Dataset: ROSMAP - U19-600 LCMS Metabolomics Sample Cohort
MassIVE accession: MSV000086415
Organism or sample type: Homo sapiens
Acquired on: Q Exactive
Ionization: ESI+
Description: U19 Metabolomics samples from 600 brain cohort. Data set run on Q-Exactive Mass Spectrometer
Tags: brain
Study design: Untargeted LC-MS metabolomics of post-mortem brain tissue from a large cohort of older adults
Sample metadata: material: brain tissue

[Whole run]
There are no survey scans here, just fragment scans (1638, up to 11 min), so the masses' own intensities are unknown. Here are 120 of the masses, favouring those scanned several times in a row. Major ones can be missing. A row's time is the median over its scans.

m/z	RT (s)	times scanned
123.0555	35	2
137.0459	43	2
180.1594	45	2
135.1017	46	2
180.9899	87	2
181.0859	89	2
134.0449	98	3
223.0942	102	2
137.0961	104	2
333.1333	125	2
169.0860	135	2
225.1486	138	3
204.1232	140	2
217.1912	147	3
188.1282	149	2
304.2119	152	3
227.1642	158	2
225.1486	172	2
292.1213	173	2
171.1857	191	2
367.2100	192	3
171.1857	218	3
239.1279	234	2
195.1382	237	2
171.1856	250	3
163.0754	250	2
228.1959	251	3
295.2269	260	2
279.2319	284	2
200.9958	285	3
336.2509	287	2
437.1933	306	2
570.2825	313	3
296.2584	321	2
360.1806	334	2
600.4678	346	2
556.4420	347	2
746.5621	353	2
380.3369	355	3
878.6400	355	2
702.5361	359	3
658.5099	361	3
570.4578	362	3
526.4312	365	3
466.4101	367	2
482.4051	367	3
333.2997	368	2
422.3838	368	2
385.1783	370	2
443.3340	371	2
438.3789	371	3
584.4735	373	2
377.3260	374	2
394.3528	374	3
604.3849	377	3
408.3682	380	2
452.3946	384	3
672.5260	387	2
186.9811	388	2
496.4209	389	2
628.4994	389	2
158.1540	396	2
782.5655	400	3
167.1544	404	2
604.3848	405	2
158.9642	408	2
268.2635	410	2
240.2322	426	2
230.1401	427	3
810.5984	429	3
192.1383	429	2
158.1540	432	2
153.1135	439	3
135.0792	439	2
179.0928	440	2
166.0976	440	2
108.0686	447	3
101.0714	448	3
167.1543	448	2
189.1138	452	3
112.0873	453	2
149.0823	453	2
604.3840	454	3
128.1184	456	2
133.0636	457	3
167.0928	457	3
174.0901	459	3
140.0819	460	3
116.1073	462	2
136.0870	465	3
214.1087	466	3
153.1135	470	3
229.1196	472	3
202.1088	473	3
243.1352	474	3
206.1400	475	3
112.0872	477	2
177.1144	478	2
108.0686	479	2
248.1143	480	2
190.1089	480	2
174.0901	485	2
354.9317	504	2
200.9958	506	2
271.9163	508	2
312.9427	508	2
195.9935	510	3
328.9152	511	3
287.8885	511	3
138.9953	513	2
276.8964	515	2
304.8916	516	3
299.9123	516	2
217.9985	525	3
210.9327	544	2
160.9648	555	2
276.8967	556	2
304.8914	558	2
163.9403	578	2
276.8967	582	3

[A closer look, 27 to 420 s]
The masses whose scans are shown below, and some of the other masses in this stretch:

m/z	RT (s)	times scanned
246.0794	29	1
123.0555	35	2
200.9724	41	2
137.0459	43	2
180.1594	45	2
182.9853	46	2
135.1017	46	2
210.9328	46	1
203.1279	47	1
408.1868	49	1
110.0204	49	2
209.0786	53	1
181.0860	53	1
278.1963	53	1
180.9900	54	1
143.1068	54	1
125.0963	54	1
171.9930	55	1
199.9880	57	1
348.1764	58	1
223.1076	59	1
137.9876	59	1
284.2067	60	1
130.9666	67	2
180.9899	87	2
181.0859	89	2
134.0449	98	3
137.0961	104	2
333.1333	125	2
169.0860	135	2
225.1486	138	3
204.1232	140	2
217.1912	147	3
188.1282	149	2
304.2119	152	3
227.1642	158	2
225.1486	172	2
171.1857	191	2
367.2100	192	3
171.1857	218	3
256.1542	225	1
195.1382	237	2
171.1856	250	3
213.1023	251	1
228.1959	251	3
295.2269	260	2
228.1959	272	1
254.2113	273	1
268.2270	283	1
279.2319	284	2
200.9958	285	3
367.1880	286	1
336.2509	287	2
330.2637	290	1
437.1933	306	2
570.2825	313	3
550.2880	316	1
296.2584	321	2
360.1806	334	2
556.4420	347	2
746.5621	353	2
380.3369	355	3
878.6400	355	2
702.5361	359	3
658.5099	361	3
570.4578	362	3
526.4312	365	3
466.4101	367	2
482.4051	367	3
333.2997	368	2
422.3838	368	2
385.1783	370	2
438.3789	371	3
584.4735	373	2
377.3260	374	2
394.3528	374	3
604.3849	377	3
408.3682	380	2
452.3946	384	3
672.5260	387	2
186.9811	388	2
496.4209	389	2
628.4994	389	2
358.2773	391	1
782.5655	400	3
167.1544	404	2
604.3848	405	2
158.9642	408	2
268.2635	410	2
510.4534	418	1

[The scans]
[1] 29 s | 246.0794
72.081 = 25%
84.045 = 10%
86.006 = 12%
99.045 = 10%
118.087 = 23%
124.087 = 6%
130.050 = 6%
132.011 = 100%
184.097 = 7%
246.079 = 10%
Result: Ranked ion formulas (unconfirmed): C10H16NO4S+ 0.78. Top candidate: [M+H]+ of C10H15NO4S. If C10H16NO4S+: assigned ions: 184.097 C9H14NO3+, 132.011 C4H6NO2S+, 130.050 C5H8NO3+, 118.087 C5H12NO2+, 99.045 C5H7O2+, 86.006 C3H4NS+, 84.045 C4H6NO+, 72.081 C4H10N+.

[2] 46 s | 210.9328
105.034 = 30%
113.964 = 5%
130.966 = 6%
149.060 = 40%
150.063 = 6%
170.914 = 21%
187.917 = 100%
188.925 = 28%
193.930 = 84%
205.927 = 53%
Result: Reads as inorganic or metal-containing ion.

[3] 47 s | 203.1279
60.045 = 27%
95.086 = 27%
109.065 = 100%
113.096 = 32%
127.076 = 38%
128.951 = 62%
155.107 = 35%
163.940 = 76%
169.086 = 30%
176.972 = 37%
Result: Likely formula C10H18O4 ([M+H]+, ion C10H19O4+). Much of the strong signal is not assigned to this ion.

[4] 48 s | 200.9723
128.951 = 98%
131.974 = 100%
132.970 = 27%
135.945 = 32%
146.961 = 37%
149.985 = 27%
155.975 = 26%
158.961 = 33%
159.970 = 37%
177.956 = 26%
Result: Likely iron adduct ion: FeC5H7NO4+.

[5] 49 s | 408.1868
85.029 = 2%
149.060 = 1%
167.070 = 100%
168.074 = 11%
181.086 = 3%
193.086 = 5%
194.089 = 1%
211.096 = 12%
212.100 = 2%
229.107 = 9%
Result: Tentatively COc1cc(CC(O)CO)cc(OC)c1OC1OC(CO)C(O)C(O)C1O or a related isomer (C17H26O10, [M+NH4]+).
Peak formulas, by exact mass: m/z 229.107 C11H17O5+; m/z 211.096 C11H15O4+; m/z 193.086 C11H13O3+; m/z 167.070 C9H11O3+

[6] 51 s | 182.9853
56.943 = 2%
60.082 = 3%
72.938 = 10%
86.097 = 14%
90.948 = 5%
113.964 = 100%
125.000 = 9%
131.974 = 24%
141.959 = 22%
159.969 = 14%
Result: Reads as inorganic or metal-containing ion.

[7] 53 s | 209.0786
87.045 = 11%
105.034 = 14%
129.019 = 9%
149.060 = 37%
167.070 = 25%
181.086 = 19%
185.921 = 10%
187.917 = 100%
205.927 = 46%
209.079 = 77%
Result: Ion formula C9H14NaO4+; adduct and structure open. Another ion of the same compound would help confirm this.

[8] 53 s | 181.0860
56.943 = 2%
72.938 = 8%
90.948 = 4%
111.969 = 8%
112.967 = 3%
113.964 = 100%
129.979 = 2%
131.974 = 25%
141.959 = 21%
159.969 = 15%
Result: Ion formula probably C10H13O3+. Much of the strong signal is not assigned to this ion.

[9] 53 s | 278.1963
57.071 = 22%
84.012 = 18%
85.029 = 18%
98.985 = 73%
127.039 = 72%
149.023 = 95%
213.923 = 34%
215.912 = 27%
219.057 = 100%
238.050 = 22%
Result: Ion formula probably C13H28NO5+. This spectrum alone may not be enough to confirm it. Much of the strong signal is not assigned to this ion.

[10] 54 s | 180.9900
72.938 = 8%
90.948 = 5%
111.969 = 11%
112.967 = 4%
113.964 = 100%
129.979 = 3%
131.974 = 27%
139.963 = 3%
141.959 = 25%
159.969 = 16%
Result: Reads as inorganic or metal-containing ion.

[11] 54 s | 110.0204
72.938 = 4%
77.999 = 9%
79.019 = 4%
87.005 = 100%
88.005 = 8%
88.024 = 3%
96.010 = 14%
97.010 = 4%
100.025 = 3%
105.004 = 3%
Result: Reads as inorganic or metal-containing ion. A better scan would help confirm this.

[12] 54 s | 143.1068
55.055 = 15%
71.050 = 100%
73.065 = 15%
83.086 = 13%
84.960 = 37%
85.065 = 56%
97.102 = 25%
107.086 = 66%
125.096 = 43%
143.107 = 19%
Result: Likely formula C8H14O2 ([M+H]+, ion C8H15O2+).
Peak formulas, by exact mass: m/z 143.107 C8H15O2+ precursor; m/z 125.096 C8H13O+ (loss of H2O); m/z 107.086 C8H11+ (loss of 2 H2O); m/z 97.102 C7H13+ (loss of CH2O2); m/z 85.065 C5H9O+ (loss of C3H6O); m/z 83.086 C6H11+ (loss of C2H4O2); m/z 73.065 C4H9O+ (loss of C4H6O); m/z 71.050 C4H7O+ (loss of C4H8O); m/z 55.055 C4H7+ (loss of C4H8O2)

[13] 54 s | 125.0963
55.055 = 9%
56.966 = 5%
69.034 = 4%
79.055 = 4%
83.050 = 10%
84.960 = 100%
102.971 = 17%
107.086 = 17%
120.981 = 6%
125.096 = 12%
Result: Elutes with scan 12, and together they fit one molecule, C8H14O2, as [M+H]+ there and [M+H-H2O]+ here. The ion is then C8H13O+.

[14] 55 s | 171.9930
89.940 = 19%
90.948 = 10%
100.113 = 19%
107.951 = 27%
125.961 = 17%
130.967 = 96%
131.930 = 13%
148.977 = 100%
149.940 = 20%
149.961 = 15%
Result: Reads as inorganic or metal-containing ion.

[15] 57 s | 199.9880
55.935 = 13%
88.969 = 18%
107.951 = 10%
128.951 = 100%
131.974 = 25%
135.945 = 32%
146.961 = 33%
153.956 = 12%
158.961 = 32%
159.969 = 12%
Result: Reads as inorganic or metal-containing ion.

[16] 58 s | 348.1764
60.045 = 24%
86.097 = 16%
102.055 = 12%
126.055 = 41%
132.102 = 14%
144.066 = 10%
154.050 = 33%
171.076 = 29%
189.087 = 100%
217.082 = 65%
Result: Likely formula C14H25N3O7 ([M+H]+, ion C14H26N3O7+). Likely class: Carboxylic acids and derivatives.
Peak formulas, by exact mass: m/z 217.082 C8H13N2O5+; m/z 189.087 C7H13N2O4+; m/z 171.076 C7H11N2O3+; m/z 154.050 C7H8NO3+; m/z 144.066 C6H10NO3+; m/z 132.102 C6H14NO2+; m/z 126.055 C6H8NO2+; m/z 102.055 C4H8NO2+; m/z 86.097 C5H12N+; m/z 60.045 C2H6NO+
Structure candidates for C14H25N3O7 [M+H]+, most likely first: Ser-Glu-Leu, CC(C)CC(NC(=O)C(CCC(=O)O)NC(=O)C(N)CO)C(=O)O: 24%; Ser-Glu-Ile, CCC(C)C(NC(=O)C(CCC(=O)O)NC(=O)C(N)CO)C(=O)O: 7%; other: 69%

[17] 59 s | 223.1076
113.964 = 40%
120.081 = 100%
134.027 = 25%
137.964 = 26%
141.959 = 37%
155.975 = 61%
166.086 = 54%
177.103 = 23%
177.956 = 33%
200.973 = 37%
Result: [M+H]+ of C11H14N2O3; probably Glycyl-phenylalanine, NCC(=O)NC(Cc1ccccc1)C(=O)O or a near isomer. Much of the strong signal is not assigned to this ion.

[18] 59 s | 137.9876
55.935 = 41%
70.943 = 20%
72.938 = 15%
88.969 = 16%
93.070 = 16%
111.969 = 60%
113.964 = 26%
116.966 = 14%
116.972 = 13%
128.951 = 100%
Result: Reads as inorganic or metal-containing ion.

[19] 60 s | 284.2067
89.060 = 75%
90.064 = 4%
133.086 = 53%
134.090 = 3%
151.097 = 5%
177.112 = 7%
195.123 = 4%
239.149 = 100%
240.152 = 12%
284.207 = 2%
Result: [M+NH4]+ of C12H26O6; best candidate, uncertain: 3,6,9,12,15-Pentaoxaheptadecan-1-ol, CCOCCOCCOCCOCCOCCO. Likely class: Organooxygen compounds.
Peak formulas, by exact mass: m/z 284.207 C12H30NO6+ precursor; m/z 239.149 C10H23O6+ (loss of C2H7N); m/z 151.097 C6H15O4+; m/z 133.086 C6H13O3+; m/z 89.060 C4H9O2+
Structure candidates for C12H26O6 [M+NH4]+, most likely first: 3,6,9,12,15-Pentaoxaheptadecan-1-ol, CCOCCOCCOCCOCCOCCO: 55%; other: 45%

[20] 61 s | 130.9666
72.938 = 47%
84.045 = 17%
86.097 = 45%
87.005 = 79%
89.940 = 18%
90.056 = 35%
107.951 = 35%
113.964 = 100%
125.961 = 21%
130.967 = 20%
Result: Likely iron adduct ion: FeC2H5NO2+.

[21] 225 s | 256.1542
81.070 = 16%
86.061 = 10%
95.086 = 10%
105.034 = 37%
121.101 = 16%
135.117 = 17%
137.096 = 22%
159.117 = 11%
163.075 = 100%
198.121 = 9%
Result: Ion formula probably C13H22NO4+.
Peak formulas, by exact mass: m/z 163.075 C10H11O2+; m/z 159.117 C12H15+; m/z 137.096 C9H13O+; m/z 135.117 C10H15+; m/z 121.101 C9H13+; m/z 105.034 C7H5O+; m/z 95.086 C7H11+; m/z 86.061 C4H8NO+; m/z 81.070 C6H9+

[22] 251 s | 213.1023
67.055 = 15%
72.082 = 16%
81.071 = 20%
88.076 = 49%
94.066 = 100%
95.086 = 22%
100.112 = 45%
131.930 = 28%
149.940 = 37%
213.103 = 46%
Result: 1,3-Diphenylurea, O=C(Nc1ccccc1)Nc1ccccc1; C13H12N2O, [M+H]+. No standard was run.

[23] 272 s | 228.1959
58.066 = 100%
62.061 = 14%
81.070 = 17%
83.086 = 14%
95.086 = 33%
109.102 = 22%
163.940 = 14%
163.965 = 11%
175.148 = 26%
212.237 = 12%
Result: Ion formula C13H26NO2+; adduct and structure open.
Peak formulas, by exact mass: m/z 175.148 C13H19+ (loss of 2 H2O + NH3); m/z 109.102 C8H13+; m/z 95.086 C7H11+; m/z 83.086 C6H11+; m/z 81.070 C6H9+

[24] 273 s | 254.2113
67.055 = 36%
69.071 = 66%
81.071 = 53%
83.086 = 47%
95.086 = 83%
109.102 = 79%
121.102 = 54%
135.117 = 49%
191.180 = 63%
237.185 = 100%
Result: Ion formula C15H28NO2+; adduct and structure open.
Peak formulas, by exact mass: m/z 237.185 C15H25O2+ (loss of NH3); m/z 191.180 C14H23+ (loss of CH5NO2); m/z 135.117 C10H15+; m/z 121.102 C9H13+; m/z 109.102 C8H13+; m/z 95.086 C7H11+; m/z 83.086 C6H11+; m/z 81.071 C6H9+; m/z 69.071 C5H9+; m/z 67.055 C5H7+

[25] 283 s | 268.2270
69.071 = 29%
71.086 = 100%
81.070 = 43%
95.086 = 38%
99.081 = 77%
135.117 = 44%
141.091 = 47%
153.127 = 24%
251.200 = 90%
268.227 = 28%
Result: Ion formula C16H30NO2+; adduct and structure open.
Peak formulas, by exact mass: m/z 268.227 C16H30NO2+ precursor; m/z 153.127 C10H17O+; m/z 141.091 C8H13O2+; m/z 135.117 C10H15+; m/z 99.081 C6H11O+; m/z 95.086 C7H11+; m/z 81.070 C6H9+; m/z 71.086 C5H11+; m/z 69.071 C5H9+

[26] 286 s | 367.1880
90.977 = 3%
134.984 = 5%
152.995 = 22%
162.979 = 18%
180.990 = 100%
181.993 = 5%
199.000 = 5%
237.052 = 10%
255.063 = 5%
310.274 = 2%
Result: Likely formula C16H31O7P ([M+H]+, ion C16H32O7P+). Likely class: Organic phosphonic acids and derivatives.
Peak formulas, by exact mass: m/z 255.063 C8H16O7P+; m/z 237.052 C8H14O6P+; m/z 199.000 C4H8O7P+; m/z 180.990 C4H6O6P+; m/z 162.979 C4H4O5P+; m/z 152.995 C3H6O5P+; m/z 134.984 C3H4O4P+
Structure candidates for C16H31O7P [M+H]+, most likely first: CCCCOC(=O)CC(C(=O)O)P(=O)(OCCCC)OCCCC (in silico): 7%; CCCCOC(=O)CC(C(=O)OCCCC)P(=O)(OCC)OCC (in silico): 5%; other: 88%

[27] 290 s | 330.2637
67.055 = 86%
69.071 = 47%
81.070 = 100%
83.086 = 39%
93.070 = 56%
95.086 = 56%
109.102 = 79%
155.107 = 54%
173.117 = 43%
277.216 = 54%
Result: Likely formula C18H32O4 ([M+NH4]+, ion C18H36NO4+).
Peak formulas, by exact mass: m/z 277.216 C18H29O2+ (loss of 2 H2O + NH3); m/z 173.117 C9H17O3+; m/z 155.107 C9H15O2+; m/z 109.102 C8H13+; m/z 95.086 C7H11+; m/z 93.070 C7H9+; m/z 83.086 C6H11+; m/z 81.070 C6H9+; m/z 69.071 C5H9+; m/z 67.055 C5H7+

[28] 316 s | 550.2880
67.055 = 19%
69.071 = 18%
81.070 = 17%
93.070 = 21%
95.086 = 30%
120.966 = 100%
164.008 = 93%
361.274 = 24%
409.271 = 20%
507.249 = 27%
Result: Neutral losses: C2H8NO4P to 409.271. Low-mass fragments fit 95.086 C7H11+, 93.070 C7H9+, 81.070 C6H9+.

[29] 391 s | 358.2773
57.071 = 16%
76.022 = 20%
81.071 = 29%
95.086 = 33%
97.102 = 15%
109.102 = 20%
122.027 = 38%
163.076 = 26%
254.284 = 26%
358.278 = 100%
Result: Likely formula C20H39NO2S ([M+H]+, ion C20H40NO2S+). Likely class: Carboxylic acids and derivatives.
Peak formulas, by exact mass: m/z 358.278 C20H40NO2S+ precursor; m/z 254.284 C17H36N+; m/z 122.027 C3H8NO2S+; m/z 109.102 C8H13+; m/z 97.102 C7H13+; m/z 95.086 C7H11+; m/z 81.071 C6H9+; m/z 76.022 C2H6NS+; m/z 57.071 C4H9+
Structure candidates for C20H39NO2S [M+H]+, most likely first: CCCCCCCCCCCCCCCCC1NC(C(=O)O)CS1 (in silico): 23%; other: 77%

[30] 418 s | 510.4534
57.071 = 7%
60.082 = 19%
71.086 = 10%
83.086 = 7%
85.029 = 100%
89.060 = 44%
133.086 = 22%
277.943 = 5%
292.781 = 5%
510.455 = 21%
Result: Ion formula probably C31H60NO4+. A better scan would help confirm this.
Peak formulas, by exact mass: m/z 510.455 C31H60NO4+ precursor; m/z 85.029 C4H5O2+; m/z 83.086 C6H11+; m/z 71.086 C5H11+; m/z 60.082 C3H10N+; m/z 57.071 C4H9+

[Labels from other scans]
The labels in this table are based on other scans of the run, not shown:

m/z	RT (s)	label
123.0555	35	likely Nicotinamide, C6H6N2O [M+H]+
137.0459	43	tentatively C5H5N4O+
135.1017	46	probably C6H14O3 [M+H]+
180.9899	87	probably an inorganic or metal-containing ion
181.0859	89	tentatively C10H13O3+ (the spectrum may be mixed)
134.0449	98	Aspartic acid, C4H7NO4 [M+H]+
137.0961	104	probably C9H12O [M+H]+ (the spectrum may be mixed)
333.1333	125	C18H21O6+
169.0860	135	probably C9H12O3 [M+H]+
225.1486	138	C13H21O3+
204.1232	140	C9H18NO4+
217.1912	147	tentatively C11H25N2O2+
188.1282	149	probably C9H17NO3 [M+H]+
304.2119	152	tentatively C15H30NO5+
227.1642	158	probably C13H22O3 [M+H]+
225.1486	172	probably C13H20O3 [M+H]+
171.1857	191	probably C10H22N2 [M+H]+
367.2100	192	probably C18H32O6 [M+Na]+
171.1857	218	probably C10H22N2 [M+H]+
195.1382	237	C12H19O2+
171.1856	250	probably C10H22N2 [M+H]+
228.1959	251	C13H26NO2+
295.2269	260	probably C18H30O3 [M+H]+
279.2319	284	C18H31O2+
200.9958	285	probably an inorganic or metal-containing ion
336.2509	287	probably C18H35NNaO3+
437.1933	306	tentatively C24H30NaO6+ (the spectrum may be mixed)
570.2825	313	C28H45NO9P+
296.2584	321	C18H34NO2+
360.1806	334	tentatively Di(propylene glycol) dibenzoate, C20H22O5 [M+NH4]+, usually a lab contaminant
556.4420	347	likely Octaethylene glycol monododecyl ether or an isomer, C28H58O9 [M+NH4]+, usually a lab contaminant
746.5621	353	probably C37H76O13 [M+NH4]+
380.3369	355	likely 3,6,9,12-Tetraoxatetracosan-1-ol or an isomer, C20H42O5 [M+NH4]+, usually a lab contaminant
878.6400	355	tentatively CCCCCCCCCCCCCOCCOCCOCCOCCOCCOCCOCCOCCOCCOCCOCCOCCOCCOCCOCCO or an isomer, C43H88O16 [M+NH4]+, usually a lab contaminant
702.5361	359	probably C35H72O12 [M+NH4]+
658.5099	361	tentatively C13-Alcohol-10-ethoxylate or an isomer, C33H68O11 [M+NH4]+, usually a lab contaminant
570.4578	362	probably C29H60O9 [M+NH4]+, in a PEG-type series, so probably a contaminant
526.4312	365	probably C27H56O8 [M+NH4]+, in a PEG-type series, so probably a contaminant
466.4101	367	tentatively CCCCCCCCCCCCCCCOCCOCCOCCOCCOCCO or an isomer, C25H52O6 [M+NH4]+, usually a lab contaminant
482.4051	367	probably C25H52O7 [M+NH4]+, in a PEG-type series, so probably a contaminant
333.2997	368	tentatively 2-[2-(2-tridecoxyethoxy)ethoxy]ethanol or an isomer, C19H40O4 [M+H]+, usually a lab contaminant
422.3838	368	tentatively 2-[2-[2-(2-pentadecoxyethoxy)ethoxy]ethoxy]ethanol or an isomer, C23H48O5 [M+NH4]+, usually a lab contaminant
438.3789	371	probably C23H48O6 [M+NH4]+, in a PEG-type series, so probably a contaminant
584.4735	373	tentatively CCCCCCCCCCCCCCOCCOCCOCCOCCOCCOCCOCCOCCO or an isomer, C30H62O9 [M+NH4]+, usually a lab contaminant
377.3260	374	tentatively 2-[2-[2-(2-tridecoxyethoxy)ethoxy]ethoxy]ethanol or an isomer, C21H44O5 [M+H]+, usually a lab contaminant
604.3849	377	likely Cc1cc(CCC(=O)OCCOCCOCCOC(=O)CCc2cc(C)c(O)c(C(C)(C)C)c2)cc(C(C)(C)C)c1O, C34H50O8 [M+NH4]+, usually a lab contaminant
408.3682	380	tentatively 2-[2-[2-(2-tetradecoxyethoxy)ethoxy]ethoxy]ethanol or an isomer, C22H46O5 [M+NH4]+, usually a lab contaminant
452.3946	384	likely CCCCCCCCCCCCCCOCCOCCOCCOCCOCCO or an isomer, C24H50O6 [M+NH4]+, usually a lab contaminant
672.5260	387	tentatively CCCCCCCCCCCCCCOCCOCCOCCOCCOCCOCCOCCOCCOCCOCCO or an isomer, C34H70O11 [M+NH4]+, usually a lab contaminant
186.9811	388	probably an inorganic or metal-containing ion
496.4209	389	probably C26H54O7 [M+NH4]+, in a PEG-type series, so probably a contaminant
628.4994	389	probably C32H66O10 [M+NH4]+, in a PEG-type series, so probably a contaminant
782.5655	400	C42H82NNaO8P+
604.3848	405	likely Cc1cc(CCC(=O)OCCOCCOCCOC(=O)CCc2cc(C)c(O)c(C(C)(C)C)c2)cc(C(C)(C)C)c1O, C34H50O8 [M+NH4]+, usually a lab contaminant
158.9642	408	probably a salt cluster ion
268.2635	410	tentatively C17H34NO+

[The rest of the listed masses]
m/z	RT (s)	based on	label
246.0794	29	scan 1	unknown
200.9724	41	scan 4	probably an iron adduct ion
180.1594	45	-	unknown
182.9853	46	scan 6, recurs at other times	probably an inorganic or metal-containing ion (perhaps background, or a peak's tail)
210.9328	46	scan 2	probably an inorganic or metal-containing ion
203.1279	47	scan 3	probably C10H18O4 [M+H]+ (the spectrum may be mixed)
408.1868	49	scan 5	tentatively COc1cc(CC(O)CO)cc(OC)c1OC1OC(CO)C(O)C(O)C1O or an isomer, C17H26O10 [M+NH4]+
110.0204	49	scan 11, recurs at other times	probably an inorganic or metal-containing ion (perhaps background, or a peak's tail)
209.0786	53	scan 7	probably C9H14NaO4+
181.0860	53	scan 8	tentatively C10H13O3+ (the spectrum may be mixed)
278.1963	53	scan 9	tentatively C13H28NO5+ (the spectrum may be mixed)
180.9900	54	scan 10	probably an inorganic or metal-containing ion
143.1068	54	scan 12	probably C8H14O2 [M+H]+
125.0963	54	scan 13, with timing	probably [M+H-H2O]+ of the molecule that gives 143.1068 (C8H14O2)
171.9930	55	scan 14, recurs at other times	probably an inorganic or metal-containing ion (perhaps background, or a peak's tail)
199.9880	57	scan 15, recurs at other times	probably an inorganic or metal-containing ion (perhaps background, or a peak's tail)
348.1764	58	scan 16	probably C14H25N3O7 [M+H]+
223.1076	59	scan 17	likely Glycyl-phenylalanine or an isomer, C11H14N2O3 [M+H]+ (the spectrum may be mixed)
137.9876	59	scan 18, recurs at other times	probably an inorganic or metal-containing ion (perhaps background, or a peak's tail)
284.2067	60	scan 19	tentatively 3,6,9,12,15-Pentaoxaheptadecan-1-ol, C12H26O6 [M+NH4]+, usually a lab contaminant
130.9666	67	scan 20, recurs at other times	probably an iron adduct ion (perhaps background, or a peak's tail)
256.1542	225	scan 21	tentatively C13H22NO4+
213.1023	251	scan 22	likely 1,3-Diphenylurea, C13H12N2O [M+H]+, usually a lab contaminant
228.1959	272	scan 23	C13H26NO2+
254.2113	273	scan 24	C15H28NO2+
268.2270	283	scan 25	C16H30NO2+
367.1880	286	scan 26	probably C16H31O7P [M+H]+
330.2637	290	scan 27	probably C18H32O4 [M+NH4]+
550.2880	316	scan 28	unknown
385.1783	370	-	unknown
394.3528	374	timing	probably [M+NH4]+ of the molecule that gives 377.3260 (C21H44O5), usually a lab contaminant
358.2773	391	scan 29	probably C20H39NO2S [M+H]+
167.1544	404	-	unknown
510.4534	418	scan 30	tentatively C31H60NO4+

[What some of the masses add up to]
- At 54 s, 2 masses probably come from one molecule, C8H14O2: 143.1068 [M+H]+ and 125.0963 [M+H-H2O]+.
- At 374 s, 2 masses probably come from one molecule, tentatively 2-[2-[2-(2-tridecoxyethoxy)ethoxy]ethoxy]ethanol or an isomer (C21H44O5), usually a lab contaminant: 377.3260 [M+H]+ and 394.3528 [M+NH4]+.